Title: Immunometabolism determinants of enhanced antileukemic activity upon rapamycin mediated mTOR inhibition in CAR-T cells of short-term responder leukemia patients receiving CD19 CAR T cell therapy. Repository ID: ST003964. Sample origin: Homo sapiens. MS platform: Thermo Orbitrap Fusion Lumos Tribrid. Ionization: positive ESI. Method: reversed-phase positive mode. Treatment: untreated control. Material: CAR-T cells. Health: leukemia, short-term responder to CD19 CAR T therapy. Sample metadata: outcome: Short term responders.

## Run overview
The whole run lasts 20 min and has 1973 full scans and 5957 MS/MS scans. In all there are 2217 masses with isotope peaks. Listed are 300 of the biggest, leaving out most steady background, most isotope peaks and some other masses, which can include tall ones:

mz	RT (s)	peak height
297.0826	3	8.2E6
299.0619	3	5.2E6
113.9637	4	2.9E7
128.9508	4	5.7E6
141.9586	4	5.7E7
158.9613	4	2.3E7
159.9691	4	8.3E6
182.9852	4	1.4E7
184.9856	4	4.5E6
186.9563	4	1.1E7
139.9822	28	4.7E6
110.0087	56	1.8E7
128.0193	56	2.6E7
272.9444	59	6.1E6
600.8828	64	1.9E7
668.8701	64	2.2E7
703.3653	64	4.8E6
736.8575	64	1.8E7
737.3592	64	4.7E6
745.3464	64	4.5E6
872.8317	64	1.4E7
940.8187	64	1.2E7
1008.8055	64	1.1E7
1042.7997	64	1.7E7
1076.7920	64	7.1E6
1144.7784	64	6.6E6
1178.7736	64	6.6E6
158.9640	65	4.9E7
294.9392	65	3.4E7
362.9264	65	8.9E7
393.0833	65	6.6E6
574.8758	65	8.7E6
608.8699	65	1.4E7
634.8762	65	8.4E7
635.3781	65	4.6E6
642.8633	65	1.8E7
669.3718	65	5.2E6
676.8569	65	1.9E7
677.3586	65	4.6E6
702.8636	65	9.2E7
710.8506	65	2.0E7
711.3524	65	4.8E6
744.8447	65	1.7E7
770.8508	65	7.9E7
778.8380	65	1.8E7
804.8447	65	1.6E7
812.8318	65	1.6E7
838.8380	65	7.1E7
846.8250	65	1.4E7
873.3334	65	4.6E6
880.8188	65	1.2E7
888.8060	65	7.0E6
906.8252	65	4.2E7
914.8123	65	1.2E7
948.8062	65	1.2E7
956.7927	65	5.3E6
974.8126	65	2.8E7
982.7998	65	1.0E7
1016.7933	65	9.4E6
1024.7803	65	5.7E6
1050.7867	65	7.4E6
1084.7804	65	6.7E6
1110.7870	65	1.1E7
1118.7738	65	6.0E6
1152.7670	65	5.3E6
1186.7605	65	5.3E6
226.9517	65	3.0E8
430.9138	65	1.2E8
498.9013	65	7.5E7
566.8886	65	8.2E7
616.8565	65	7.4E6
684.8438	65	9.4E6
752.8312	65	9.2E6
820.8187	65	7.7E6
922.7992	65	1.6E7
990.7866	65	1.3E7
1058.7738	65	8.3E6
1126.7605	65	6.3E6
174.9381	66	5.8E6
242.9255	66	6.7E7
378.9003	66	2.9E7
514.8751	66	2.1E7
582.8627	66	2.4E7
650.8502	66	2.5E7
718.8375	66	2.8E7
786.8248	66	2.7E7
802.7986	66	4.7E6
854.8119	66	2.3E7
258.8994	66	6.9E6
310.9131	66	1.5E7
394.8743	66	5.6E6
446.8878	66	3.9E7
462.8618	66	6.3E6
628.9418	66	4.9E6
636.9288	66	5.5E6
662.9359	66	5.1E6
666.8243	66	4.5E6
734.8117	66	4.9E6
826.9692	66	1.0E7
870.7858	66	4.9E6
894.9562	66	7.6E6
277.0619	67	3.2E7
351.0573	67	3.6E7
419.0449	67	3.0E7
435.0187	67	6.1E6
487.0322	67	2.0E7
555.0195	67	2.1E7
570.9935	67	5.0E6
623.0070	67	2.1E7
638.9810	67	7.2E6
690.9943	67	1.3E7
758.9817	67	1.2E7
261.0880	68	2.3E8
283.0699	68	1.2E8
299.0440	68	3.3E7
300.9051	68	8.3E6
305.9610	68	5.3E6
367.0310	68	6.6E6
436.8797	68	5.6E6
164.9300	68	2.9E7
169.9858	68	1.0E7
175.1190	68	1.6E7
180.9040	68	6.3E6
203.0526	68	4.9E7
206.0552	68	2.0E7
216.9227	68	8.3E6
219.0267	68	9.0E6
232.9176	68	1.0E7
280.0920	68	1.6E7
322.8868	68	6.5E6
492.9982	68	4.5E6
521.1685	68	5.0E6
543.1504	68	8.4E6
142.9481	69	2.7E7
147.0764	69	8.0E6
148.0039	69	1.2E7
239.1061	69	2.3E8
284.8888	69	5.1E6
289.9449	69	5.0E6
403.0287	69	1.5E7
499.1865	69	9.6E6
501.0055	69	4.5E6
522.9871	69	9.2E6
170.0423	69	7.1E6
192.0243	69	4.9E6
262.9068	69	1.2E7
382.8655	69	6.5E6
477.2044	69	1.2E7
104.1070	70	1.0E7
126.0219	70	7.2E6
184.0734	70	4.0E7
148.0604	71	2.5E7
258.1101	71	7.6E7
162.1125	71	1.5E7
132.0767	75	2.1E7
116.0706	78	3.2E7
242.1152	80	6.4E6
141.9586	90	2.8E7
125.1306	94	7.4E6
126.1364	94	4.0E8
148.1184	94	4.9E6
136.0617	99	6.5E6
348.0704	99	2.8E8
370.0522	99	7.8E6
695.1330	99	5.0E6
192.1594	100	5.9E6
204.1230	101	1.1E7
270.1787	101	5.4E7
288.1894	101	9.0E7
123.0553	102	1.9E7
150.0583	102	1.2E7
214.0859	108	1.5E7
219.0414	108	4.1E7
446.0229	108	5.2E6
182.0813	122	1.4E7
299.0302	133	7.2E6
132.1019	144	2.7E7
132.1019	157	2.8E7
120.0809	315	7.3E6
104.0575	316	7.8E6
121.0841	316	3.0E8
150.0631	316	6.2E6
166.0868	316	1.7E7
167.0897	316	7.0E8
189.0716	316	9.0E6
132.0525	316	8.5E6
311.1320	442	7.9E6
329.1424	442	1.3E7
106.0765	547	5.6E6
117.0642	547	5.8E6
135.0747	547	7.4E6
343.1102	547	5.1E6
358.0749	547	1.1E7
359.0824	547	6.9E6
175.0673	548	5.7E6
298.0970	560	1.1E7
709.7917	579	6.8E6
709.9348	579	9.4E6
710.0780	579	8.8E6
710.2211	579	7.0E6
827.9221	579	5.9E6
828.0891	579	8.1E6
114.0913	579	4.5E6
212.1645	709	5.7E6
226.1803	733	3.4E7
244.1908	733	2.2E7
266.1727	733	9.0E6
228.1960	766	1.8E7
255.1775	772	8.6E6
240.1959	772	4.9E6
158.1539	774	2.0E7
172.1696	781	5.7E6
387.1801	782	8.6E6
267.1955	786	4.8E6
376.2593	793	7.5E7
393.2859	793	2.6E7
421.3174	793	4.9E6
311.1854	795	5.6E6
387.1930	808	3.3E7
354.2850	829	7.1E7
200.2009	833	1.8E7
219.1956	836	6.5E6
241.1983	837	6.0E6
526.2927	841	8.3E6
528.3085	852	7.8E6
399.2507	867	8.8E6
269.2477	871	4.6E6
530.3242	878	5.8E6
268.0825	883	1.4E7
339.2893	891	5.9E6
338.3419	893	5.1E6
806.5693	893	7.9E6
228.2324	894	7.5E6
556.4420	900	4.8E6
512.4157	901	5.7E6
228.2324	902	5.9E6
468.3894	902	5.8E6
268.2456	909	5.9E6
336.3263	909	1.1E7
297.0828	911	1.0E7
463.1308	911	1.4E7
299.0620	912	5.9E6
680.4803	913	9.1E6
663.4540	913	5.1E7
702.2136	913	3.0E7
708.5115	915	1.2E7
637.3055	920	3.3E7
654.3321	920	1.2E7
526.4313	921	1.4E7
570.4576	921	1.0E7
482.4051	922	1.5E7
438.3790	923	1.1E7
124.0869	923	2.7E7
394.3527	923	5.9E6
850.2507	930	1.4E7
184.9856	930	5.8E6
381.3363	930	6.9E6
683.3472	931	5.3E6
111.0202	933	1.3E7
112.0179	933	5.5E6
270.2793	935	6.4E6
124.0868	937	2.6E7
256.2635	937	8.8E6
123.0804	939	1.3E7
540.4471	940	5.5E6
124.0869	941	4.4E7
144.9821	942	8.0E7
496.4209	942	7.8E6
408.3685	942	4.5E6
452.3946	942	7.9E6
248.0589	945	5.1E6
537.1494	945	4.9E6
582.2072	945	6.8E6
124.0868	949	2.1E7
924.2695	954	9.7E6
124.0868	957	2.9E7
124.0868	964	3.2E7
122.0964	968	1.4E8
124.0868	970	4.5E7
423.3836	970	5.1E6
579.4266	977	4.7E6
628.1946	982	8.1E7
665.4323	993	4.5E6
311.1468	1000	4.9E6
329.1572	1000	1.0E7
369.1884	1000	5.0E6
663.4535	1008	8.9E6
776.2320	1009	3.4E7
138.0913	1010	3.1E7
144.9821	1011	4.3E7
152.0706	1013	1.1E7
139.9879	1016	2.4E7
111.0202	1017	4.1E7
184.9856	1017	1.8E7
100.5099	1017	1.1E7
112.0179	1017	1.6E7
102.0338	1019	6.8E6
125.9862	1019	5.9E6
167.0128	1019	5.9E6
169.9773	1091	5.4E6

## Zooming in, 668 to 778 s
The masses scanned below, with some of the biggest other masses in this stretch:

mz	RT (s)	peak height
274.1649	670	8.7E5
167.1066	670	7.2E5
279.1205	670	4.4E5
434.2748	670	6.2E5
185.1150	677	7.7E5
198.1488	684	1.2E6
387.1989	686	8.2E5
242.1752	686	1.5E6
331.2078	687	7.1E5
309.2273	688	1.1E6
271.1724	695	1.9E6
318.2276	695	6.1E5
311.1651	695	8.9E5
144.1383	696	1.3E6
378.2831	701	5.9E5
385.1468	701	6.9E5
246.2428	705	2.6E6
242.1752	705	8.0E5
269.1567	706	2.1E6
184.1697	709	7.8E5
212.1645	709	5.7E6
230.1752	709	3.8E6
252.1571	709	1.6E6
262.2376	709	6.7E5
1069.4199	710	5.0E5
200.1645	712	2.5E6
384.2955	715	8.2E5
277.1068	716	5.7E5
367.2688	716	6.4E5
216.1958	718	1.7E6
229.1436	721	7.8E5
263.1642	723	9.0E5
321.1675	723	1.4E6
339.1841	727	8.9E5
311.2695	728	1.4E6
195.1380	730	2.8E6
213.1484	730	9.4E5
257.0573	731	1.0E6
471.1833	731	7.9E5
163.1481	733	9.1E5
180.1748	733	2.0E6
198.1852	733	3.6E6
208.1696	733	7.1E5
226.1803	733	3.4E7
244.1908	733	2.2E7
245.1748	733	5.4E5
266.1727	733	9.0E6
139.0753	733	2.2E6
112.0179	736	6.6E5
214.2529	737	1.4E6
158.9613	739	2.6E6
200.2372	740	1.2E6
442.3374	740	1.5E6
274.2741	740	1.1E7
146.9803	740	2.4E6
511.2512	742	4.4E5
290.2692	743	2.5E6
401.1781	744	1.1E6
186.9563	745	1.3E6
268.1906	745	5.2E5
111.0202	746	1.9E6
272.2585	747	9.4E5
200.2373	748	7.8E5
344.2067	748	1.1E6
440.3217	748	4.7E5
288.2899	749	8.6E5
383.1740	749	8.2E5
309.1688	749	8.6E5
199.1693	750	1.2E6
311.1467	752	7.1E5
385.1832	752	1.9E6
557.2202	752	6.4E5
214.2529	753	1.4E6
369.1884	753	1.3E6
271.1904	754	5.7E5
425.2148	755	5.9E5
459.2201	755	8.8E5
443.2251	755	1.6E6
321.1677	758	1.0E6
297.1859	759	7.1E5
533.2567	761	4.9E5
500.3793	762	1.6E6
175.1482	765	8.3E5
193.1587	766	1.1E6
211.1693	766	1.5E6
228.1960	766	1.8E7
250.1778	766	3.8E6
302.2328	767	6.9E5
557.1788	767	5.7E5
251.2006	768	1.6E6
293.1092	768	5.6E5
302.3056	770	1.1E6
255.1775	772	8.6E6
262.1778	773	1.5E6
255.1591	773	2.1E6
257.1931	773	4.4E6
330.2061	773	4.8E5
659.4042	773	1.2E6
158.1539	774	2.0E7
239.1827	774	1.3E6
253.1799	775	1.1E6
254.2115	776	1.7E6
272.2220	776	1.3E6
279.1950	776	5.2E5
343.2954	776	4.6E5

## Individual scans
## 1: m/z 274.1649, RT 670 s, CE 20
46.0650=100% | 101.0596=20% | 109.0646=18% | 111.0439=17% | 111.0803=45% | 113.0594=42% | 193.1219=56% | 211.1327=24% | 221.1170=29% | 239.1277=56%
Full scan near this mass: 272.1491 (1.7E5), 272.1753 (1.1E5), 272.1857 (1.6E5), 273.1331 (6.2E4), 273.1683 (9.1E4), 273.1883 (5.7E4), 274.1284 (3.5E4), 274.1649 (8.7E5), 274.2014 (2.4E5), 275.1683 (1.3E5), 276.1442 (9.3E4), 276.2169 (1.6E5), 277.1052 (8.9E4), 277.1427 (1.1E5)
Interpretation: Composition C13H24NO5+; not identified further. (p = 0.96).
Peak formulas, by exact mass: 101.0596 C5H9O2+ (loss of C8H15NO3); 109.0646 C7H9O+ (loss of C6H15NO4); 111.0439 C6H7O2+ (loss of C7H17NO3); 111.0803 C7H11O+ (loss of C6H13NO4); 113.0594 C6H9O2+ (loss of C7H15NO3); 193.1219 C12H17O2+; 211.1327 C12H19O3+ (loss of CH5NO2); 221.1170 C13H17O3+ (loss of 2 H2O + NH3); 239.1277 C13H19O4+ (loss of H2O + NH3)

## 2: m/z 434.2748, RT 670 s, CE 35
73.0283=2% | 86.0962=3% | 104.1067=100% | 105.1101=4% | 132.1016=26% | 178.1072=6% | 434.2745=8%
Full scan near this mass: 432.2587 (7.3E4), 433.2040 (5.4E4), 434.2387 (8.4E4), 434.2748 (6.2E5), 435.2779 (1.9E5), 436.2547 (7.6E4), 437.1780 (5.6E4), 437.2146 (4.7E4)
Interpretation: Level 4: C21H40NO8+.
Peak formulas, by exact mass: 178.1072 C7H16NO4+; 434.2745 precursor

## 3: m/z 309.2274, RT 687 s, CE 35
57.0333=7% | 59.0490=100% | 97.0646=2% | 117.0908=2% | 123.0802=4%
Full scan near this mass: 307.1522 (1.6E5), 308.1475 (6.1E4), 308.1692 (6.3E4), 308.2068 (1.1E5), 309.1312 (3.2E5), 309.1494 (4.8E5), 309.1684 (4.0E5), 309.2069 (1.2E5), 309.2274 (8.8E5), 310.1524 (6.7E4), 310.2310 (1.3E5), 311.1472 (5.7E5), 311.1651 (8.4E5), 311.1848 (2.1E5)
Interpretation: C15H33O6+; most likely C15H32O6 as [M+H]+. No structure assigned. (p = 0.98).
Structure candidates for C15H32O6 [M+H]+, most likely first: PPG (5), CC(O)COC(C)COC(C)COC(C)COC(C)CO: 0.28; CC(O)COCC(C)OC(C)COCC(C)OC(C)CO: 0.08; CC(O)COC(C)COCC(C)OCC(C)OCC(C)O: 0.04; OCCCOCCCOCCCOCCCOCCCO: 0.03; something else: 0.57
Peak formulas, by exact mass: 57.0333 C3H5O+; 59.0490 C3H7O+

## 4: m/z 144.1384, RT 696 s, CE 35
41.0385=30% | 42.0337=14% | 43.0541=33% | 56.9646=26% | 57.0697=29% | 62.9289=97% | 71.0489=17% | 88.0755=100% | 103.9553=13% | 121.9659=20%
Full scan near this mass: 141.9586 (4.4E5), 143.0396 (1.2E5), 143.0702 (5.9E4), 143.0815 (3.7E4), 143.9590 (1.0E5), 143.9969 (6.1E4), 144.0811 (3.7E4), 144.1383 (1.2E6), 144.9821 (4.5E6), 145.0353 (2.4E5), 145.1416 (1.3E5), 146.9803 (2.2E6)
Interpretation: C8H18NO+; most likely C8H17NO as [M+H]+. No structure assigned. (p = 0.96).
Peak formulas, by exact mass: 41.0385 C3H5+ (loss of C5H13NO); 42.0337 C2H4N+ (loss of C6H14O); 43.0541 C3H7+ (loss of C5H11NO); 57.0697 C4H9+ (loss of C4H9NO); 71.0489 C4H7O+ (loss of C4H11N); 88.0755 C4H10NO+ (loss of C4H8)

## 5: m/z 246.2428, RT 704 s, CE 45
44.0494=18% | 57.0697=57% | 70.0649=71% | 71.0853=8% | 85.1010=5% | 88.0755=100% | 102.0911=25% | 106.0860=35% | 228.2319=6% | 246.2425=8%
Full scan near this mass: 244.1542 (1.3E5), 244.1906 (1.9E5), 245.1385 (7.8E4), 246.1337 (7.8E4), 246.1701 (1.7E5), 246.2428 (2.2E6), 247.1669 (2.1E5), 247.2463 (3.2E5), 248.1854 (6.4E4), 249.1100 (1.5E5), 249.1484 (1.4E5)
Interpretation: Composition C14H32NO2+; not identified further. (p = 1.00).
Peak formulas, by exact mass: 57.0697 C4H9+ (loss of C10H23NO2); 71.0853 C5H11+ (loss of C9H21NO2); 85.1010 C6H13+ (loss of C8H19NO2); 228.2319 C14H30NO+ (loss of H2O); 246.2425 precursor

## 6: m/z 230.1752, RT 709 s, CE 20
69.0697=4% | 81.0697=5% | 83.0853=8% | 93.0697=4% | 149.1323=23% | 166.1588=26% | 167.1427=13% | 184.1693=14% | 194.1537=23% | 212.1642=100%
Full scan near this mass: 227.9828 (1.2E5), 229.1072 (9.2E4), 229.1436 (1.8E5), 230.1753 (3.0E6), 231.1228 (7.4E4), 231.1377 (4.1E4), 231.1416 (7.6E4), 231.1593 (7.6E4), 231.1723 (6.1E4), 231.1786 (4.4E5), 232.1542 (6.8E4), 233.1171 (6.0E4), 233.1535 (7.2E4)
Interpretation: C12H24NO3+; most likely C12H23NO3 as [M+H]+. No structure assigned. (p = 0.98).
Structure candidates for C12H23NO3 [M+H]+, most likely first: 12-amino-12-oxododecanoic acid, NC(=O)CCCCCCCCCCC(=O)O (in silico): 0.21; something else: 0.79
Peak formulas, by exact mass: 69.0697 C5H9+ (loss of C7H15NO3); 81.0697 C6H9+ (loss of C6H15NO3); 83.0853 C6H11+ (loss of C6H13NO3); 93.0697 C7H9+; 149.1323 C11H17+; 166.1588 C11H20N+ (loss of CH2O2 + H2O); 167.1427 C11H19O+ (loss of CH5NO2); 184.1693 C11H22NO+ (loss of CH2O2); 194.1537 C12H20NO+ (loss of 2 H2O); 212.1642 C12H22NO2+ (loss of H2O)

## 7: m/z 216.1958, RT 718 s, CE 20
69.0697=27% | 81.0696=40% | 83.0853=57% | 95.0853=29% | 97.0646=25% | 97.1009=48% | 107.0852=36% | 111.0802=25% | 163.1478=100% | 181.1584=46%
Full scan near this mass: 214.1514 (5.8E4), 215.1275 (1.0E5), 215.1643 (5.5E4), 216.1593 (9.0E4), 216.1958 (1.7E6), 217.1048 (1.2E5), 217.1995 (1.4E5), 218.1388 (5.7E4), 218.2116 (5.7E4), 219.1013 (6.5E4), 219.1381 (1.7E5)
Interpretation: Composition C12H26NO2+; not identified further. (p = 1.00). Class: Fatty Acyls.
Peak formulas, by exact mass: 69.0697 C5H9+ (loss of C7H17NO2); 81.0696 C6H9+; 83.0853 C6H11+ (loss of C6H15NO2); 95.0853 C7H11+; 97.0646 C6H9O+; 97.1009 C7H13+ (loss of C5H13NO2); 107.0852 C8H11+; 111.0802 C7H11O+; 163.1478 C12H19+ (loss of 2 H2O + NH3); 181.1584 C12H21O+ (loss of H2O + NH3)

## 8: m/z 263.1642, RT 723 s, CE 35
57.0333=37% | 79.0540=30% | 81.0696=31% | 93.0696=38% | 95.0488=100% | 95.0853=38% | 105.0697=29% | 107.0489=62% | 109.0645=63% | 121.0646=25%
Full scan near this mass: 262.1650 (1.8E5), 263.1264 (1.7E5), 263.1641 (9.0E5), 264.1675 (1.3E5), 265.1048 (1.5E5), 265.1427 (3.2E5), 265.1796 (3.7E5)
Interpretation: Composition C16H23O3+; not identified further. (p = 1.00).
Peak formulas, by exact mass: 57.0333 C3H5O+; 79.0540 C6H7+ (loss of C10H16O3); 81.0696 C6H9+ (loss of C10H14O3); 93.0696 C7H9+ (loss of C9H14O3); 95.0488 C6H7O+ (loss of C10H16O2); 95.0853 C7H11+ (loss of C9H12O3); 105.0697 C8H9+ (loss of C8H14O3); 107.0489 C7H7O+ (loss of C9H16O2); 109.0645 C7H9O+ (loss of C9H14O2); 121.0646 C8H9O+ (loss of C8H14O2)

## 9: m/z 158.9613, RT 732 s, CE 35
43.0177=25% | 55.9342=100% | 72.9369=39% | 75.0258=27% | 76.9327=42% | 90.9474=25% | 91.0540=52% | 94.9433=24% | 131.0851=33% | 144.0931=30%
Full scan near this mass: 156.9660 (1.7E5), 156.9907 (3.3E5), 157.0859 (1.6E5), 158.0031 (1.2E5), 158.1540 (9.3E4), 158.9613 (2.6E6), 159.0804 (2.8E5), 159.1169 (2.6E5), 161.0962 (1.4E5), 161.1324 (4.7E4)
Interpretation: Reads as salt cluster ion. (p = 0.97)

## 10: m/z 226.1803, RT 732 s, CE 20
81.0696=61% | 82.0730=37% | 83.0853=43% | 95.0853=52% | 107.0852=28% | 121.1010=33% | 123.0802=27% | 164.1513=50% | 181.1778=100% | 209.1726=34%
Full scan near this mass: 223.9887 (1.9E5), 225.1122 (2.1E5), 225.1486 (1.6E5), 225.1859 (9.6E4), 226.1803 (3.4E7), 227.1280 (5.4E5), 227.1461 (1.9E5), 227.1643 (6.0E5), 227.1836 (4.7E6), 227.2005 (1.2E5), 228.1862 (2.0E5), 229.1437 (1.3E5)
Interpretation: Tentative composition C13H24NO2+. (p = 0.60).
Peak formulas, by exact mass: 81.0696 C6H9+ (loss of C7H15NO2); 83.0853 C6H11+ (loss of C7H13NO2); 95.0853 C7H11+ (loss of C6H13NO2); 107.0852 C8H11+ (loss of C5H13NO2); 121.1010 C9H13+ (loss of C4H11NO2); 123.0802 C8H11O+ (loss of C5H13NO)

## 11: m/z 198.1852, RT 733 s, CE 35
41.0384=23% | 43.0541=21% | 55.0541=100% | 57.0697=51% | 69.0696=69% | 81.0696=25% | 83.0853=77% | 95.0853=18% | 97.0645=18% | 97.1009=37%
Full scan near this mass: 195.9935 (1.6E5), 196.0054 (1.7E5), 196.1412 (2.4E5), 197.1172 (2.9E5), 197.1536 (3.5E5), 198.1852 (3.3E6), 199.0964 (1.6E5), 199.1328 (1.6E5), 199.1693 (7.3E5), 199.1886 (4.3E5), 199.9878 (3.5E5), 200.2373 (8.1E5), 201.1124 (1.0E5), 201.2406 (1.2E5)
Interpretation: Level 2: Azacyclotridecan-2-one | C12H23NO | [M+H]+ | C1CCCCCCCCC(=O)NCC1 The spectrum does not separate it from N-Octyl-2-pyrrolidone (CCCCCCCCN1CCCC1=O).
Peak formulas, by exact mass: 41.0384 C3H5+ (loss of C9H19NO); 43.0541 C3H7+ (loss of C9H17NO); 55.0541 C4H7+ (loss of C8H17NO); 57.0697 C4H9+ (loss of C8H15NO); 69.0696 C5H9+ (loss of C7H15NO); 81.0696 C6H9+ (loss of C6H15NO); 83.0853 C6H11+ (loss of C6H13NO); 95.0853 C7H11+ (loss of C5H13NO); 97.0645 C6H9O+ (loss of C6H15N); 97.1009 C7H13+ (loss of C5H11NO)

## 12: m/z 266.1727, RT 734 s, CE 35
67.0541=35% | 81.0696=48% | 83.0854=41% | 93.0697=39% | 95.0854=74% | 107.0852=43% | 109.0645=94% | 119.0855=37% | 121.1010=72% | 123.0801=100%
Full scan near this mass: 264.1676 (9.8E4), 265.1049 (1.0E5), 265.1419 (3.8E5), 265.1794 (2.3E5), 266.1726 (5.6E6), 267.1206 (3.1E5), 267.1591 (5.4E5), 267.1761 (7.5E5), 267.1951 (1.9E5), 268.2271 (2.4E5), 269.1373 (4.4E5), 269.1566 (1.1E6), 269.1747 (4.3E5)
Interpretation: Composition C13H25NNaO3+; not identified further. Another ion of the same compound would help confirm this. (p = 0.98).
Peak formulas, by exact mass: 67.0541 C5H7+ (loss of C8H18NNaO3); 81.0696 C6H9+ (loss of C7H16NNaO3); 83.0854 C6H11+ (loss of C7H14NNaO3); 93.0697 C7H9+; 95.0854 C7H11+ (loss of C6H14NNaO3); 107.0852 C8H11+; 109.0645 C7H9O+; 119.0855 C9H11+; 121.1010 C9H13+; 123.0801 C8H11O+

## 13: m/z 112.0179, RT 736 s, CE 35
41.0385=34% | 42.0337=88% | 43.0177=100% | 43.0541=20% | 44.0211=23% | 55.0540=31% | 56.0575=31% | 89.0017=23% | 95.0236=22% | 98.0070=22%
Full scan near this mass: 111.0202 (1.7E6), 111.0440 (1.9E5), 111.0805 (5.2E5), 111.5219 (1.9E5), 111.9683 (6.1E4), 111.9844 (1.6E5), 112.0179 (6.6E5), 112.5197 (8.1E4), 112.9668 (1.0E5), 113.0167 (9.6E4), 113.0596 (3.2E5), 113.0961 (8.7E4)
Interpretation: Not annotated.

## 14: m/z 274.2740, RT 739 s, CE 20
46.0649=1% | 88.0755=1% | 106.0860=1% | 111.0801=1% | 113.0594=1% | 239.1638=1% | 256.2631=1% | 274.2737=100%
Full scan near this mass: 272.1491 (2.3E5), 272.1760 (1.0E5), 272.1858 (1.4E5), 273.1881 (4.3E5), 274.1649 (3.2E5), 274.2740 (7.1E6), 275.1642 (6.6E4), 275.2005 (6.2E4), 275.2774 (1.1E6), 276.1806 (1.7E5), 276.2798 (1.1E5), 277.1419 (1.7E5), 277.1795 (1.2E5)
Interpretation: Composition C16H36NO2+; not identified further. (p = 0.99).
Peak formulas, by exact mass: 46.0649 C2H8N+; 88.0755 C4H10NO+ (loss of C12H26O); 106.0860 C4H12NO2+ (loss of C12H24); 111.0801 C7H11O+; 256.2631 C16H34NO+ (loss of H2O); 274.2737 precursor

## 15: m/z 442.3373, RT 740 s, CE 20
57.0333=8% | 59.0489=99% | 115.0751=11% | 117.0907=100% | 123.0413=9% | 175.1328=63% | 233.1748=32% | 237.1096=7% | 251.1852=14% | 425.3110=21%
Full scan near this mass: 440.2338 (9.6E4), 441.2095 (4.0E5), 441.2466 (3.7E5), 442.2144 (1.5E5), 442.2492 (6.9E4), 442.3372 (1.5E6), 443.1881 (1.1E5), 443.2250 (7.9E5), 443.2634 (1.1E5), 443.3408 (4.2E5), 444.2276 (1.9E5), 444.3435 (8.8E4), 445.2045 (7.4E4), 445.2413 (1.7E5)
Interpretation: [M+NH4]+ of C21H44O8, probably PPG (7), CC(O)COC(C)COC(C)COC(C)COC(C)COC(C)COC(C)CO. (p = 0.83).
Structure candidates for C21H44O8 [M+NH4]+, most likely first: PPG (7), CC(O)COC(C)COC(C)COC(C)COC(C)COC(C)COC(C)CO: 0.83; CC(O)COCC(C)OCC(C)OCC(C)OCC(C)OCC(C)OCC(C)O: 0.03; something else: 0.14
Peak formulas, by exact mass: 57.0333 C3H5O+; 59.0489 C3H7O+; 115.0751 C6H11O2+; 117.0907 C6H13O2+; 175.1328 C9H19O3+; 233.1748 C12H25O4+; 251.1852 C12H27O5+ (loss of C9H21NO3); 425.3110 C21H45O8+ (loss of NH3)

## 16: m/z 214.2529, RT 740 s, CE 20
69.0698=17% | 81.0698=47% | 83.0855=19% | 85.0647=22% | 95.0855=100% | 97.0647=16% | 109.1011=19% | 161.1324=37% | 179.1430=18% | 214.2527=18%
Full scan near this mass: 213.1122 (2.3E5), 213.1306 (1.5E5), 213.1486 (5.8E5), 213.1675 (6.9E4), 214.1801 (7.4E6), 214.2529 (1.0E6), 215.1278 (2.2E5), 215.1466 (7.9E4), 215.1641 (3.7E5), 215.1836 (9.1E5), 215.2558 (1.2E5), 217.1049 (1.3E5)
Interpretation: Tentative composition C14H32N+. The spectrum may be mixed.

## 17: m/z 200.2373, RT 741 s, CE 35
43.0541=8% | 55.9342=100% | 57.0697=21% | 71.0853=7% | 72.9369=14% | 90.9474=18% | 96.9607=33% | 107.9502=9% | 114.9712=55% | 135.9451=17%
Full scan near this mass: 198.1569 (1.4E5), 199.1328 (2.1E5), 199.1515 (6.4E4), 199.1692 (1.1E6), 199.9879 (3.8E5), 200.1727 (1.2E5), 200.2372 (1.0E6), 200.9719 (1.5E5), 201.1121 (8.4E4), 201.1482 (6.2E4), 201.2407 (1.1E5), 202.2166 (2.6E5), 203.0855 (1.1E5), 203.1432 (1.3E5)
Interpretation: Reads as inorganic or metal-containing ion. (p = 0.80)

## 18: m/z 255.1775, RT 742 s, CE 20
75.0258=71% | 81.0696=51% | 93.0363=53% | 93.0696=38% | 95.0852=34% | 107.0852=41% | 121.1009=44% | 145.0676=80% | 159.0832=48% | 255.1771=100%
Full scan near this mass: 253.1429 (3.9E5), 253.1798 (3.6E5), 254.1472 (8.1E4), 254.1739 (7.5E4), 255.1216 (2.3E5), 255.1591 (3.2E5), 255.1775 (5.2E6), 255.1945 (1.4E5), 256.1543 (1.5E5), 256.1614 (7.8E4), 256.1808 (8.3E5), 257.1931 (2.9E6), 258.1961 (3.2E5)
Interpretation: Ranked ion formulas (unconfirmed): C15H27OS+ 0.86. If C15H27OS+: peaks explained: 159.0832 C8H15OS+, 145.0676 C7H13OS+, 121.1009 C9H13+, 107.0852 C8H11+, 95.0852 C7H11+, 93.0696 C7H9+, 93.0363 C3H9OS+, 81.0696 C6H9+, 75.0258 C3H7S+.

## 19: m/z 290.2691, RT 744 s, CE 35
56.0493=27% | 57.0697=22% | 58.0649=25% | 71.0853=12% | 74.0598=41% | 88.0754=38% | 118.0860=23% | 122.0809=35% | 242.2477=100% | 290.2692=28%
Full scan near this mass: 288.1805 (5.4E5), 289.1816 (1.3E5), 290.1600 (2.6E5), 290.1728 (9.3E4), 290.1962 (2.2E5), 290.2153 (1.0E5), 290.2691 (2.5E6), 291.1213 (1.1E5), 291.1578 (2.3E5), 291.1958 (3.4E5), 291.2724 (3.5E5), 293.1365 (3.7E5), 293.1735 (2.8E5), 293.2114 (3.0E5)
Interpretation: Composition C16H36NO3+; not identified further. (p = 0.99). Class: Organonitrogen compounds.
Peak formulas, by exact mass: 56.0493 C3H6N+; 57.0697 C4H9+; 58.0649 C3H8N+; 71.0853 C5H11+; 74.0598 C3H8NO+; 88.0754 C4H10NO+; 118.0860 C5H12NO2+ (loss of C11H24O); 122.0809 C4H12NO3+ (loss of C12H24); 242.2477 C15H32NO+ (loss of CH4O2); 290.2692 precursor

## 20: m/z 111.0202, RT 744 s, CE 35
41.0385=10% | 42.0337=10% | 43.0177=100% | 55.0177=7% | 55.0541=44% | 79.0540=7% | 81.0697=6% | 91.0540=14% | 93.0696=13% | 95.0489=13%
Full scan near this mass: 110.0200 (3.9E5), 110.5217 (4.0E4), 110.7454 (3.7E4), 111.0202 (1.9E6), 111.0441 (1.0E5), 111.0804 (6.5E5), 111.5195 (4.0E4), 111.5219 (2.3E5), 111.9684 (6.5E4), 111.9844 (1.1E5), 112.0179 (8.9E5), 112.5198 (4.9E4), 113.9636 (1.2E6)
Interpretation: Low-mass fragments fit 55.0177 C3H3O+, 43.0177 C2H3O+.

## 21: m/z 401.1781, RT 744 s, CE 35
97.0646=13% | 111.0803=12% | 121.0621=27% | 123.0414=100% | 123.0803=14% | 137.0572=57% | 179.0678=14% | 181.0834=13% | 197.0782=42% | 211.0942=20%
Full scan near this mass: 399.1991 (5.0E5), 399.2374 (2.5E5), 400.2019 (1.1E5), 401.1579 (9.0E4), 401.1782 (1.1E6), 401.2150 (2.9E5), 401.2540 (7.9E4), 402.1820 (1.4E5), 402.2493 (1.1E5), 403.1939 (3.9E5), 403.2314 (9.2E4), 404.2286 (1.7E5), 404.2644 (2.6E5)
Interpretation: Tentative composition C17H30NaO9+. (p = 0.59).
Peak formulas, by exact mass: 97.0646 C6H9O+; 111.0803 C7H11O+; 121.0621 C6H10NaO+; 123.0414 C5H8NaO2+; 123.0803 C8H11O+; 137.0572 C6H10NaO2+; 179.0678 C8H12NaO3+; 181.0834 C8H14NaO3+; 197.0782 C8H14NaO4+; 211.0942 C9H16NaO4+ (loss of C8H14O5)

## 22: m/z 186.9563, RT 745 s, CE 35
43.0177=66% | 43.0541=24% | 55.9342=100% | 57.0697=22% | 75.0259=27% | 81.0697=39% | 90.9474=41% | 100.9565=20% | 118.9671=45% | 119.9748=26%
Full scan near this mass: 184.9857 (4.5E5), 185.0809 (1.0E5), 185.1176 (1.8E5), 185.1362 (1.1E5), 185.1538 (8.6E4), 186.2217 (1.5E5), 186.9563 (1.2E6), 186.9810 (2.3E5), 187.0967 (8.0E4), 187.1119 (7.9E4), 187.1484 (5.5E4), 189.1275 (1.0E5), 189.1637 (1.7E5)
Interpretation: Probably not a sample metabolite as such: iron adduct ion, FeC4H5NO4+. (p = 0.92)

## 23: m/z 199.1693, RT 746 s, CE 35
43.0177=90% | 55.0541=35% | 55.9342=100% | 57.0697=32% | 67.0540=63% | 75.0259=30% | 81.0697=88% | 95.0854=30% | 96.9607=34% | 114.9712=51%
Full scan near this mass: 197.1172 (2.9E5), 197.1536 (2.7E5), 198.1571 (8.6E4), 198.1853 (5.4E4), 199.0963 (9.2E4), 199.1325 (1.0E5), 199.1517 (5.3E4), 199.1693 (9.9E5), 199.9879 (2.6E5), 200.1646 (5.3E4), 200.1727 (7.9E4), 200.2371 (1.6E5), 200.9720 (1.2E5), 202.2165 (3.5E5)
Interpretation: C12H23O2+; most likely C12H22O2 as [M+H]+. No structure assigned. (p = 0.96).
Peak formulas, by exact mass: 43.0177 C2H3O+ (loss of C10H20O); 55.0541 C4H7+ (loss of C8H16O2); 57.0697 C4H9+ (loss of C8H14O2); 67.0540 C5H7+ (loss of C7H16O2); 81.0697 C6H9+ (loss of C6H14O2); 95.0854 C7H11+ (loss of C5H12O2)

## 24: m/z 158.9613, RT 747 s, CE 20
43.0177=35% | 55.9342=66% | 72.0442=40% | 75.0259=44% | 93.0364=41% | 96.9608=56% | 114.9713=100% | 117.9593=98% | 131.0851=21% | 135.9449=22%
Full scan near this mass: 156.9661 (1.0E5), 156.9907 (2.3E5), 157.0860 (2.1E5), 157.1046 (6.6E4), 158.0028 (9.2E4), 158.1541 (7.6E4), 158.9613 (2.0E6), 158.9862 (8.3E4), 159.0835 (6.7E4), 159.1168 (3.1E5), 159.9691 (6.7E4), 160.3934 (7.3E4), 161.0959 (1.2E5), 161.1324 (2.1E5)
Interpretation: Reads as salt cluster ion. (p = 0.80)

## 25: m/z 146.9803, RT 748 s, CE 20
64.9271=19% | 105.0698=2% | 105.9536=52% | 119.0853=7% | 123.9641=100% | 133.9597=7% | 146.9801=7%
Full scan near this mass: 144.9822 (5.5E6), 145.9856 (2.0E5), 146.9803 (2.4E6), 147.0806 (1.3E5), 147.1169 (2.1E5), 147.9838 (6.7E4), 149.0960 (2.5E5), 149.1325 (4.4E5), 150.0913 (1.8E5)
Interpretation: Reads as inorganic or metal-containing ion. (p = 0.80)

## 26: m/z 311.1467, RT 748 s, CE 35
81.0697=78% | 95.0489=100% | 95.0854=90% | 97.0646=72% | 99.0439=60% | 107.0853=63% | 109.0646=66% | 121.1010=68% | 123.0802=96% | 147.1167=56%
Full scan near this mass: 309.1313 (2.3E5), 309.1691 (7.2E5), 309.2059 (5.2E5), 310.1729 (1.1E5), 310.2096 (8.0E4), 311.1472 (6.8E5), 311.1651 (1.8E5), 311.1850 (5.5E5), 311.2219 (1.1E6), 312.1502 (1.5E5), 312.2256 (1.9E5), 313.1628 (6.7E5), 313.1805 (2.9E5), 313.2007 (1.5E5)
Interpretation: Tentative composition C14H24NaO6+. The call may need more than this one scan. (p = 0.66) The spectrum may be mixed.
Peak formulas, by exact mass: 81.0697 C6H9+; 95.0489 C6H7O+; 95.0854 C7H11+; 97.0646 C6H9O+; 99.0439 C5H7O2+; 107.0853 C8H11+; 109.0646 C7H9O+; 121.1010 C9H13+ (loss of C5H11NaO6); 123.0802 C8H11O+ (loss of C6H13NaO5); 147.1167 C11H15+

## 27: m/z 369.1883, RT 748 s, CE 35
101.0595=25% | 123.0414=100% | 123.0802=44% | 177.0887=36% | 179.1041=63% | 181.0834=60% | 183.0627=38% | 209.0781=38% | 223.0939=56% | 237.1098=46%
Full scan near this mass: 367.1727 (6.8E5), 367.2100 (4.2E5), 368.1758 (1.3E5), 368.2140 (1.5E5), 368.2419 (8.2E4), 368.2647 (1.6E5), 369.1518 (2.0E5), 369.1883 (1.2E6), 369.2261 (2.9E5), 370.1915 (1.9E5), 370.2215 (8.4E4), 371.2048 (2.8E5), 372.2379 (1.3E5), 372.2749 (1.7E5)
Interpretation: C17H30NaO7+; most likely C17H30O7 as [M+Na]+. No structure assigned. (p = 0.87).
Peak formulas, by exact mass: 101.0595 C5H9O2+; 123.0414 C5H8NaO2+; 123.0802 C8H11O+; 177.0887 C9H14NaO2+ (loss of C8H16O5); 179.1041 C9H16NaO2+ (loss of C8H14O5); 181.0834 C8H14NaO3+ (loss of C9H16O4); 183.0627 C7H12NaO4+ (loss of C10H18O3); 209.0781 C9H14NaO4+ (loss of C8H16O3); 223.0939 C10H16NaO4+ (loss of C7H14O3); 237.1098 C11H18NaO4+ (loss of C6H12O3)

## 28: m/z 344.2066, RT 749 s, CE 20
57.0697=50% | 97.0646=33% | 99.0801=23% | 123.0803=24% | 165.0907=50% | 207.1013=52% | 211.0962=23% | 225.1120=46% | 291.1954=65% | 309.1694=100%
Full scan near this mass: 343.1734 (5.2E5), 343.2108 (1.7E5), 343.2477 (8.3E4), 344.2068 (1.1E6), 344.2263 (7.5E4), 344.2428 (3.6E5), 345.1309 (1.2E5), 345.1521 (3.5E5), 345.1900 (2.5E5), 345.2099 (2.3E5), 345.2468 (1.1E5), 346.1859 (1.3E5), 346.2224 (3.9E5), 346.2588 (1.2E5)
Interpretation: C17H30NO6+; most likely C17H26O6 as [M+NH4]+. No structure assigned. (p = 0.85).
Peak formulas, by exact mass: 57.0697 C4H9+; 97.0646 C6H9O+; 99.0801 C6H11O+; 123.0803 C8H11O+; 165.0907 C10H13O2+ (loss of C7H17NO4); 211.0962 C11H15O4+ (loss of C6H15NO2); 225.1120 C12H17O4+ (loss of C5H13NO2); 309.1694 C17H25O5+ (loss of H2O + NH3)

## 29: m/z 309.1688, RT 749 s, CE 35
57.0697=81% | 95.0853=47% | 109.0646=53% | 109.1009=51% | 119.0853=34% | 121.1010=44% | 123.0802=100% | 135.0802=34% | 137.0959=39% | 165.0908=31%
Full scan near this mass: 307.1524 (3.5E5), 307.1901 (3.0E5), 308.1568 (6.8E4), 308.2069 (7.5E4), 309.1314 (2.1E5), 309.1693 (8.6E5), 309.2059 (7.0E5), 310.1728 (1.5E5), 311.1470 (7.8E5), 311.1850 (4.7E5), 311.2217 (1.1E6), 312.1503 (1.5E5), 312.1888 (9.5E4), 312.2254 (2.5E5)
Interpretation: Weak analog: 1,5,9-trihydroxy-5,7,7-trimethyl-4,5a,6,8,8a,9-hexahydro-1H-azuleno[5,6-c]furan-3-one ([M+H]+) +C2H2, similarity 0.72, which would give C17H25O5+. Ranked ion formulas (unconfirmed): C17H25O5+ 0.57. Top candidate: [M+H]+ of C17H24O5. If C17H25O5+: fragment formulas: 165.0908 C10H13O2+, 137.0959 C9H13O+, 135.0802 C9H11O+, 123.0802 C8H11O+, 121.1010 C9H13+, 119.0853 C9H11+, 109.1009 C8H13+, 109.0646 C7H9O+, 95.0853 C7H11+, 57.0697 C4H9+. The spectrum may be mixed.

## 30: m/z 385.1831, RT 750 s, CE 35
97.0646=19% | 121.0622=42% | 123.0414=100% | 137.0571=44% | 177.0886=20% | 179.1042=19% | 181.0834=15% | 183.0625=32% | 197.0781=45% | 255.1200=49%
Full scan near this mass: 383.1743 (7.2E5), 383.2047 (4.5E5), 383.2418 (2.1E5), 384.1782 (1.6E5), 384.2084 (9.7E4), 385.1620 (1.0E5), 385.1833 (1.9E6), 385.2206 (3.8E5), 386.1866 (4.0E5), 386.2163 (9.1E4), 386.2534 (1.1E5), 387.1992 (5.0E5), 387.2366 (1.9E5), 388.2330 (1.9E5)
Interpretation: Tentative composition C17H30NaO8+. (p = 0.62).
Peak formulas, by exact mass: 97.0646 C6H9O+; 121.0622 C6H10NaO+; 123.0414 C5H8NaO2+; 137.0571 C6H10NaO2+; 177.0886 C9H14NaO2+; 179.1042 C9H16NaO2+; 181.0834 C8H14NaO3+; 183.0625 C7H12NaO4+; 197.0781 C8H14NaO4+ (loss of C9H16O4); 255.1200 C11H20NaO5+ (loss of C6H10O3)

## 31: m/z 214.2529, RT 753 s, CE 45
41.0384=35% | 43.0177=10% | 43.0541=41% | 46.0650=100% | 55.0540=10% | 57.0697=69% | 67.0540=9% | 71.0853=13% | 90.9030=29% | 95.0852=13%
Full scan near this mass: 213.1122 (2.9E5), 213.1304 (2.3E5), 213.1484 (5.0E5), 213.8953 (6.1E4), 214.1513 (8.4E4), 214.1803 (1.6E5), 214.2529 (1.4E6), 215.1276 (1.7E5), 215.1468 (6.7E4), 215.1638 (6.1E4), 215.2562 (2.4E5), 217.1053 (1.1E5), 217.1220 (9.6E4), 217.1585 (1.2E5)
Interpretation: [M+H]+ of C14H31N; a weak lead is N,N-Dimethyldodecylamine, CCCCCCCCCCCCN(C)C or something close to it. (p = 0.65).
Peak formulas, by exact mass: 41.0384 C3H5+; 43.0541 C3H7+ (loss of C11H25N); 46.0650 C2H8N+ (loss of C12H24); 55.0540 C4H7+; 57.0697 C4H9+ (loss of C10H23N); 71.0853 C5H11+ (loss of C9H21N)

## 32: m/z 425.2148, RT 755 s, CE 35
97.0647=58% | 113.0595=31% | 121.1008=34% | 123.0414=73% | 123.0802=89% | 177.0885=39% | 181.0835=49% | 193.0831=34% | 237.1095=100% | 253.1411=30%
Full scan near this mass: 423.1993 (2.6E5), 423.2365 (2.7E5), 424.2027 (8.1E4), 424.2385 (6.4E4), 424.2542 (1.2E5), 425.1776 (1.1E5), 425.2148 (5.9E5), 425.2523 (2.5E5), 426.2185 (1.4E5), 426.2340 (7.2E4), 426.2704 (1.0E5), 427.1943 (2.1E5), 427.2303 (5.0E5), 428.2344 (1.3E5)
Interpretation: C20H34NaO8+; most likely C20H34O8 as [M+Na]+. No structure assigned. (p = 0.71).
Peak formulas, by exact mass: 97.0647 C6H9O+; 113.0595 C6H9O2+; 121.1008 C9H13+; 123.0414 C5H8NaO2+; 123.0802 C8H11O+; 177.0885 C9H14NaO2+; 181.0835 C8H14NaO3+; 193.0831 C9H14NaO3+; 237.1095 C11H18NaO4+ (loss of C9H16O4); 253.1411 C12H22NaO4+ (loss of C8H12O4)

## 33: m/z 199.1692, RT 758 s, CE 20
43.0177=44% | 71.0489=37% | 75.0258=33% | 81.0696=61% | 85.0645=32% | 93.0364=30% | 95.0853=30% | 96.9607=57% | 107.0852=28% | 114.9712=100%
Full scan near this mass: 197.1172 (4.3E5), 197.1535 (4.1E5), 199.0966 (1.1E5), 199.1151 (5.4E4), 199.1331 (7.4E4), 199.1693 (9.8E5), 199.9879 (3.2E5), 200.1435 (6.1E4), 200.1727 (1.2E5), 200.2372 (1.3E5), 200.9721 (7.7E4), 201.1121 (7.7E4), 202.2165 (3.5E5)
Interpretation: C12H23O2+; most likely C12H22O2 as [M+H]+. No structure assigned. (p = 0.99).
Peak formulas, by exact mass: 43.0177 C2H3O+ (loss of C10H20O); 71.0489 C4H7O+ (loss of C8H16O); 81.0696 C6H9+ (loss of C6H14O2); 85.0645 C5H9O+ (loss of C7H14O); 95.0853 C7H11+ (loss of C5H12O2); 107.0852 C8H11+

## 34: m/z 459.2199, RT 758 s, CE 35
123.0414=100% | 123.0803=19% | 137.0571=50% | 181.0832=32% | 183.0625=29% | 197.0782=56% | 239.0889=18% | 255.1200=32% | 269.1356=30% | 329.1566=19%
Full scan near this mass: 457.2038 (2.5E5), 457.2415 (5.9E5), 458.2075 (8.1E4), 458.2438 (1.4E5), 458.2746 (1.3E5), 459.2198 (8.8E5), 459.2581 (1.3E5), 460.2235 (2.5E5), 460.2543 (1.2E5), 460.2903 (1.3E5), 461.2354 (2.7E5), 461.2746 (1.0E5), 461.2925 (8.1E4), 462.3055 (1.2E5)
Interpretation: Probably not a sample metabolite as such: magnesium adduct ion, MgC16H38N3O8Cl+. (p = 0.57)

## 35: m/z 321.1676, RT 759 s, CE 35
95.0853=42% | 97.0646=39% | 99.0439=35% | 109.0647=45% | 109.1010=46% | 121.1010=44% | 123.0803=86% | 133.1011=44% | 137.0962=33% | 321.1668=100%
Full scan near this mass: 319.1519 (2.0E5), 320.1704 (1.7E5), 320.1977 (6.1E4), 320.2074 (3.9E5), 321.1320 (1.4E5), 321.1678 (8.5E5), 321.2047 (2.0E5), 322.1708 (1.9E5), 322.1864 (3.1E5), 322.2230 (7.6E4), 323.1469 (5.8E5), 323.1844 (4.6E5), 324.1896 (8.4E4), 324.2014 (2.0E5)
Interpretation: Tentative composition C16H26NaO5+. Another ion of the same compound would help confirm this. (p = 0.82).
Peak formulas, by exact mass: 95.0853 C7H11+; 97.0646 C6H9O+; 99.0439 C5H7O2+; 109.0647 C7H9O+; 109.1010 C8H13+; 121.1010 C9H13+; 123.0803 C8H11O+ (loss of C8H15NaO4); 133.1011 C10H13+ (loss of C6H13NaO5); 137.0962 C9H13O+ (loss of C7H13NaO4); 321.1668 precursor

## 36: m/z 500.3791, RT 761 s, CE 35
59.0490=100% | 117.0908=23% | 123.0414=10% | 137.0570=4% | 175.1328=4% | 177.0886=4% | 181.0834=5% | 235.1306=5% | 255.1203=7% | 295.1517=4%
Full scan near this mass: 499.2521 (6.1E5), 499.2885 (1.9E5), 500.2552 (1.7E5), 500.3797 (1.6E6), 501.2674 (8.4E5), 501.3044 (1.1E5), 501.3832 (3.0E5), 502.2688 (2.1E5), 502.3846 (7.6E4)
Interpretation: [M+NH4]+ of C24H50O9, probably PPG (8), CC(O)COC(C)COC(C)COC(C)COC(C)COC(C)COC(C)COC(C)CO. (p = 0.86). Class: Organooxygen compounds.
Structure candidates for C24H50O9 [M+NH4]+, most likely first: PPG (8), CC(O)COC(C)COC(C)COC(C)COC(C)COC(C)COC(C)COC(C)CO: 0.86; something else: 0.14
Peak formulas, by exact mass: 59.0490 C3H7O+; 117.0908 C6H13O2+

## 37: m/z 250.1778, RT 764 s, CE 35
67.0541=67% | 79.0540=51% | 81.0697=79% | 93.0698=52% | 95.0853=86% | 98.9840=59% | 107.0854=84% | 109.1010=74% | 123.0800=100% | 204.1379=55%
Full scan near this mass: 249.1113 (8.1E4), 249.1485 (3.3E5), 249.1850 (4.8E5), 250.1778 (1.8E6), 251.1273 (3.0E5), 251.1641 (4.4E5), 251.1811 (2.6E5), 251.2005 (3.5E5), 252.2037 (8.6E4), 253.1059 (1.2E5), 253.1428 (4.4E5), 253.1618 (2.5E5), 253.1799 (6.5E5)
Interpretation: [M+Na]+ of C13H25NO2; a weak lead is 1-(heptan-2-ylamino)cyclopentane-1-carboxylic acid, CCCCCC(C)NC1(C(=O)O)CCCC1 or something close to it. Another ion of the same compound would help confirm this. (p = 0.60).
Peak formulas, by exact mass: 67.0541 C5H7+ (loss of C8H18NNaO2); 79.0540 C6H7+; 81.0697 C6H9+ (loss of C7H16NNaO2); 93.0698 C7H9+; 95.0853 C7H11+ (loss of C6H14NNaO2); 107.0854 C8H11+; 109.1010 C8H13+ (loss of C5H12NNaO2); 123.0800 C8H11O+

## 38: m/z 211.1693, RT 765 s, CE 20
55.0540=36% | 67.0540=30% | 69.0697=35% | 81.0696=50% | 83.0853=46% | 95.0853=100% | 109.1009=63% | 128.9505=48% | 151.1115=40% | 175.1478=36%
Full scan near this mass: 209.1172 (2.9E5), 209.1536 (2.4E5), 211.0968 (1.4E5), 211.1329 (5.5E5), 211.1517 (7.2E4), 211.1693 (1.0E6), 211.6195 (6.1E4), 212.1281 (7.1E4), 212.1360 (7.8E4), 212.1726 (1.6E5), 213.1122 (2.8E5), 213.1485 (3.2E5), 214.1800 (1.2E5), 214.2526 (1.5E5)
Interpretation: Composition C13H23O2+; not identified further. (p = 1.00).
Peak formulas, by exact mass: 55.0540 C4H7+ (loss of C9H16O2); 67.0540 C5H7+ (loss of C8H16O2); 69.0697 C5H9+ (loss of C8H14O2); 81.0696 C6H9+ (loss of C7H14O2); 83.0853 C6H11+ (loss of C7H12O2); 95.0853 C7H11+ (loss of C6H12O2); 109.1009 C8H13+ (loss of C5H10O2); 151.1115 C10H15O+ (loss of C3H8O); 175.1478 C13H19+ (loss of 2 H2O)

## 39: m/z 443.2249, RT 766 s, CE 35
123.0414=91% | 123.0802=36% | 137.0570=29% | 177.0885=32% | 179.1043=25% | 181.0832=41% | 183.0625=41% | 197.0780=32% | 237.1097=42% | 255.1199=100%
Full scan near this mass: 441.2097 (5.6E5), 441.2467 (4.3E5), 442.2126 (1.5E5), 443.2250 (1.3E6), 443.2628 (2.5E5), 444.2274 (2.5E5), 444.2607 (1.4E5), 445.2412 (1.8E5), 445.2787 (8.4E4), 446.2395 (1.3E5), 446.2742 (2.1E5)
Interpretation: C20H36NaO9+; most likely C20H36O9 as [M+Na]+. No structure assigned. (p = 0.73).
Peak formulas, by exact mass: 123.0414 C5H8NaO2+; 123.0802 C8H11O+; 137.0570 C6H10NaO2+; 177.0885 C9H14NaO2+; 179.1043 C9H16NaO2+; 181.0832 C8H14NaO3+; 183.0625 C7H12NaO4+; 197.0780 C8H14NaO4+; 237.1097 C11H18NaO4+; 255.1199 C11H20NaO5+ (loss of C9H16O4)

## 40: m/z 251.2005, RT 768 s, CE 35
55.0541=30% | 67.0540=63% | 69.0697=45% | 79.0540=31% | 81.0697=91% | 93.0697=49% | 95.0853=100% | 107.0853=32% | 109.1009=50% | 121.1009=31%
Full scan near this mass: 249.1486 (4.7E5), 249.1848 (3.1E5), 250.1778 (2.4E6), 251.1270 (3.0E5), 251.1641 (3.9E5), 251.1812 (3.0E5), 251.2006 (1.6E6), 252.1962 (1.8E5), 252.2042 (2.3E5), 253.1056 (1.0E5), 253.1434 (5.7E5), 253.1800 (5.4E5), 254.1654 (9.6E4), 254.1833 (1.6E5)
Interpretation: Composition C16H27O2+; not identified further. (p = 1.00).
Peak formulas, by exact mass: 55.0541 C4H7+ (loss of C12H20O2); 67.0540 C5H7+ (loss of C11H20O2); 69.0697 C5H9+ (loss of C11H18O2); 79.0540 C6H7+ (loss of C10H20O2); 81.0697 C6H9+ (loss of C10H18O2); 93.0697 C7H9+ (loss of C9H18O2); 95.0853 C7H11+ (loss of C9H16O2); 107.0853 C8H11+ (loss of C8H16O2); 109.1009 C8H13+ (loss of C8H14O2); 121.1009 C9H13+ (loss of C7H14O2)

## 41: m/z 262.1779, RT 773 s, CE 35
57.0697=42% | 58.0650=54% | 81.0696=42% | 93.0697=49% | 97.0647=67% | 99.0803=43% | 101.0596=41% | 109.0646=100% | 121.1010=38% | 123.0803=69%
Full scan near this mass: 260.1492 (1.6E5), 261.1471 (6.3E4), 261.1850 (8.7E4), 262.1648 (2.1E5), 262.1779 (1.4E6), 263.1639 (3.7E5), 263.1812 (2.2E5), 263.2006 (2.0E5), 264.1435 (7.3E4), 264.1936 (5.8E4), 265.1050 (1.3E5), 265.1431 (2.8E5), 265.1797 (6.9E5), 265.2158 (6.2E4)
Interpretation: Composition C14H25NNaO2+; not identified further. Another ion of the same compound would help confirm this. (p = 0.97).
Peak formulas, by exact mass: 57.0697 C4H9+; 58.0650 C3H8N+; 81.0696 C6H9+ (loss of C8H16NNaO2); 93.0697 C7H9+ (loss of C7H16NNaO2); 97.0647 C6H9O+ (loss of C8H16NNaO); 99.0803 C6H11O+ (loss of C8H14NNaO); 101.0596 C5H9O2+ (loss of C9H16NNa); 109.0646 C7H9O+ (loss of C7H16NNaO); 121.1010 C9H13+ (loss of C5H12NNaO2); 123.0803 C8H11O+ (loss of C6H14NNaO)

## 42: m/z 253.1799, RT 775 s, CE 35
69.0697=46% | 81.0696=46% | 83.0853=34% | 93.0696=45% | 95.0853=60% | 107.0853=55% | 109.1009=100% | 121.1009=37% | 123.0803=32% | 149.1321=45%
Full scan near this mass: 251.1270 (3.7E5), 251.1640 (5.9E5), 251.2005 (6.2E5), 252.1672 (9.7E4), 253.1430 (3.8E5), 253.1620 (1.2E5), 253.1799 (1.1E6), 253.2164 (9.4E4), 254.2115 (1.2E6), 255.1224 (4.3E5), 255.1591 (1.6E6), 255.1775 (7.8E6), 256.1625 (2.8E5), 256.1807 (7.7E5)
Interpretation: Composition C15H25O3+; not identified further. (p = 1.00).
Peak formulas, by exact mass: 69.0697 C5H9+ (loss of C10H16O3); 81.0696 C6H9+ (loss of C9H16O3); 83.0853 C6H11+ (loss of C9H14O3); 93.0696 C7H9+ (loss of C8H16O3); 95.0853 C7H11+ (loss of C8H14O3); 107.0853 C8H11+ (loss of C7H14O3); 109.1009 C8H13+ (loss of C7H12O3); 121.1009 C9H13+ (loss of C6H12O3); 123.0803 C8H11O+ (loss of C7H14O2); 149.1321 C11H17+ (loss of C4H8O3)

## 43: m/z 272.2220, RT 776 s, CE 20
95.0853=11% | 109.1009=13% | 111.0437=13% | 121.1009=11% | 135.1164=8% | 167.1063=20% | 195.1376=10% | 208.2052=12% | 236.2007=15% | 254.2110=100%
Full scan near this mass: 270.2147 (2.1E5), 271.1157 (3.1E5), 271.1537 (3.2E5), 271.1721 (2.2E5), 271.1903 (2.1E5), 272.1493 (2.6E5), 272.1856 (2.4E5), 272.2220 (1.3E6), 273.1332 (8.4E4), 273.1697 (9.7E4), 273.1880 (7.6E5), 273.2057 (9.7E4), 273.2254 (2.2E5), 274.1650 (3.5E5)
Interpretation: Composition C15H30NO3+; not identified further. (p = 0.99).
Peak formulas, by exact mass: 95.0853 C7H11+ (loss of C8H19NO3); 109.1009 C8H13+ (loss of C7H17NO3); 111.0437 C6H7O2+; 121.1009 C9H13+; 135.1164 C10H15+; 195.1376 C12H19O2+; 208.2052 C14H26N+ (loss of CH2O2 + H2O); 236.2007 C15H26NO+ (loss of 2 H2O); 254.2110 C15H28NO2+ (loss of H2O)

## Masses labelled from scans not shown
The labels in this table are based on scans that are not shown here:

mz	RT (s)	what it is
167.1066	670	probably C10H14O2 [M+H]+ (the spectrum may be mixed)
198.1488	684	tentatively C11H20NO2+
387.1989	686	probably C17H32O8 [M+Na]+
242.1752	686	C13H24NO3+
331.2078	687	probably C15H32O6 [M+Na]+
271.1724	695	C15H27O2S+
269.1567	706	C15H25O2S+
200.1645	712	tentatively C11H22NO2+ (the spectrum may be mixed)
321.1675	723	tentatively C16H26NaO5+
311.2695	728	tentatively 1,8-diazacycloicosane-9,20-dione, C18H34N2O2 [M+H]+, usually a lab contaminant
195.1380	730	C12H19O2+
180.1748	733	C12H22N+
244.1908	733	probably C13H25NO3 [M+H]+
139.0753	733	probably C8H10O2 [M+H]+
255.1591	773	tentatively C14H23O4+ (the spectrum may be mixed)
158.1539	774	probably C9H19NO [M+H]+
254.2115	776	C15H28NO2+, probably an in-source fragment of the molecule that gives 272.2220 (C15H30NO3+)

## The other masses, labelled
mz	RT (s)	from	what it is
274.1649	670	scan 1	C13H24NO5+
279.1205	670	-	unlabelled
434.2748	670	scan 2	C21H40NO8+
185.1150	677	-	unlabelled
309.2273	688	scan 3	probably C15H32O6 [M+H]+
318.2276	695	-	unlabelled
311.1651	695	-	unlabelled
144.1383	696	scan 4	probably C8H17NO [M+H]+
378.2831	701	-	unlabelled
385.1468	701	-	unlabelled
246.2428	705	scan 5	C14H32NO2+
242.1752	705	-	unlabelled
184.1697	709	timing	probably an in-source fragment of the molecule that gives 230.1752 (C12H23NO3)
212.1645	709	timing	probably [M+H-H2O]+ of the molecule that gives 230.1752 (C12H23NO3)
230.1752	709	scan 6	probably C12H23NO3 [M+H]+
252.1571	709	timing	probably [M+Na]+ of the molecule that gives 230.1752 (C12H23NO3)
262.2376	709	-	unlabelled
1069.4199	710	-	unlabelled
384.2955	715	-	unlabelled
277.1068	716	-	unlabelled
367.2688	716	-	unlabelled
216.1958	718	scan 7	C12H26NO2+
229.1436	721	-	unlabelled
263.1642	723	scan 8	C16H23O3+
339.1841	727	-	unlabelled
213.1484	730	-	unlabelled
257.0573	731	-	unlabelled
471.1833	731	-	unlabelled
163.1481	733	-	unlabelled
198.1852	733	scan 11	putatively Azacyclotridecan-2-one or an isomer, C12H23NO [M+H]+, usually a lab contaminant
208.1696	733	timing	probably [M+H-2H2O]+ of the molecule that gives 244.1908 (C13H25NO3)
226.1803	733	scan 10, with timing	probably [M+H-H2O]+ of the molecule that gives 244.1908 (C13H25NO3)
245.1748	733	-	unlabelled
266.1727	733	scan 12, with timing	probably [M+Na]+ of the molecule that gives 244.1908 (C13H25NO3)
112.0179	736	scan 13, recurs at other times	unlabelled (perhaps background, or a peak's tail)
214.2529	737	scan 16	tentatively C14H32N+ (the spectrum may be mixed)
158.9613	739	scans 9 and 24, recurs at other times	probably a salt cluster ion (perhaps background, or a peak's tail)
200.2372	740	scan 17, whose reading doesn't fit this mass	unlabelled
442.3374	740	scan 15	likely PPG (7), C21H44O8 [M+NH4]+, usually a lab contaminant
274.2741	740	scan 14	C16H36NO2+
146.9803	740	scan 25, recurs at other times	probably an inorganic or metal-containing ion (perhaps background, or a peak's tail)
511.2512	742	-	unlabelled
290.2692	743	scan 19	C16H36NO3+
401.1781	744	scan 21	tentatively C17H30NaO9+
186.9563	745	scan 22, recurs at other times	probably an iron adduct ion (perhaps background, or a peak's tail)
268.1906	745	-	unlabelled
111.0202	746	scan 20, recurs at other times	unlabelled (perhaps background, or a peak's tail)
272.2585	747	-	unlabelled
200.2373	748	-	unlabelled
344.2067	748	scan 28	probably C17H26O6 [M+NH4]+
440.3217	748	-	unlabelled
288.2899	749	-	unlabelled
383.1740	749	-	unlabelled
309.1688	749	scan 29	unlabelled
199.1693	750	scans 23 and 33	probably C12H22O2 [M+H]+
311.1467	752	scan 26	tentatively C14H24NaO6+ (the spectrum may be mixed)
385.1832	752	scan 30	tentatively C17H30NaO8+
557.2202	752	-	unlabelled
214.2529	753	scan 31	tentatively N,N-Dimethyldodecylamine or an isomer, C14H31N [M+H]+, usually a lab contaminant
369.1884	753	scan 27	probably C17H30O7 [M+Na]+
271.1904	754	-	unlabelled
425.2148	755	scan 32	probably C20H34O8 [M+Na]+
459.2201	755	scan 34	probably a magnesium adduct ion
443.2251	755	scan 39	probably C20H36O9 [M+Na]+
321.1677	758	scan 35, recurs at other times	tentatively C16H26NaO5+ (perhaps background, or a peak's tail)
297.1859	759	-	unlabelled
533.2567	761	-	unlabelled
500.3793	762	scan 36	likely PPG (8), C24H50O9 [M+NH4]+, usually a lab contaminant
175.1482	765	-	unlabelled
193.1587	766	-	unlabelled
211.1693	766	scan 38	C13H23O2+
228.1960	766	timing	probably [M+H]+ of the molecule that gives 250.1778 (C13H25NO2)
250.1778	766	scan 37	tentatively 1-(heptan-2-ylamino)cyclopentane-1-carboxylic acid or an isomer, C13H25NO2 [M+Na]+
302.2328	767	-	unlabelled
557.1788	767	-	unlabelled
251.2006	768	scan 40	C16H27O2+
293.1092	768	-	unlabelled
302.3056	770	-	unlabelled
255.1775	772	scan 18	unlabelled
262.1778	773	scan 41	probably C14H25NNaO2+
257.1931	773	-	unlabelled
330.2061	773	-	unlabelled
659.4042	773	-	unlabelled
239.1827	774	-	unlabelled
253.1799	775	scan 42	C15H25O3+
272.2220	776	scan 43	C15H30NO3+
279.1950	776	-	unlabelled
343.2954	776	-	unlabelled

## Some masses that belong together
- At 709 s, 4 masses probably come from one molecule, C12H23NO3: 230.1752 [M+H]+, 252.1571 [M+Na]+, 212.1645 [M+H-H2O]+ and 184.1697 fragment.
- At 733 s, 4 masses probably come from one molecule, C13H25NO3: 244.1908 [M+H]+, 266.1727 [M+Na]+, 226.1803 [M+H-H2O]+ and 208.1696 [M+H-2H2O]+.
- At 766 s, 2 masses probably come from one molecule, tentatively 1-(heptan-2-ylamino)cyclopentane-1-carboxylic acid or an isomer (C13H25NO2): 250.1778 [M+Na]+ and 228.1960 [M+H]+.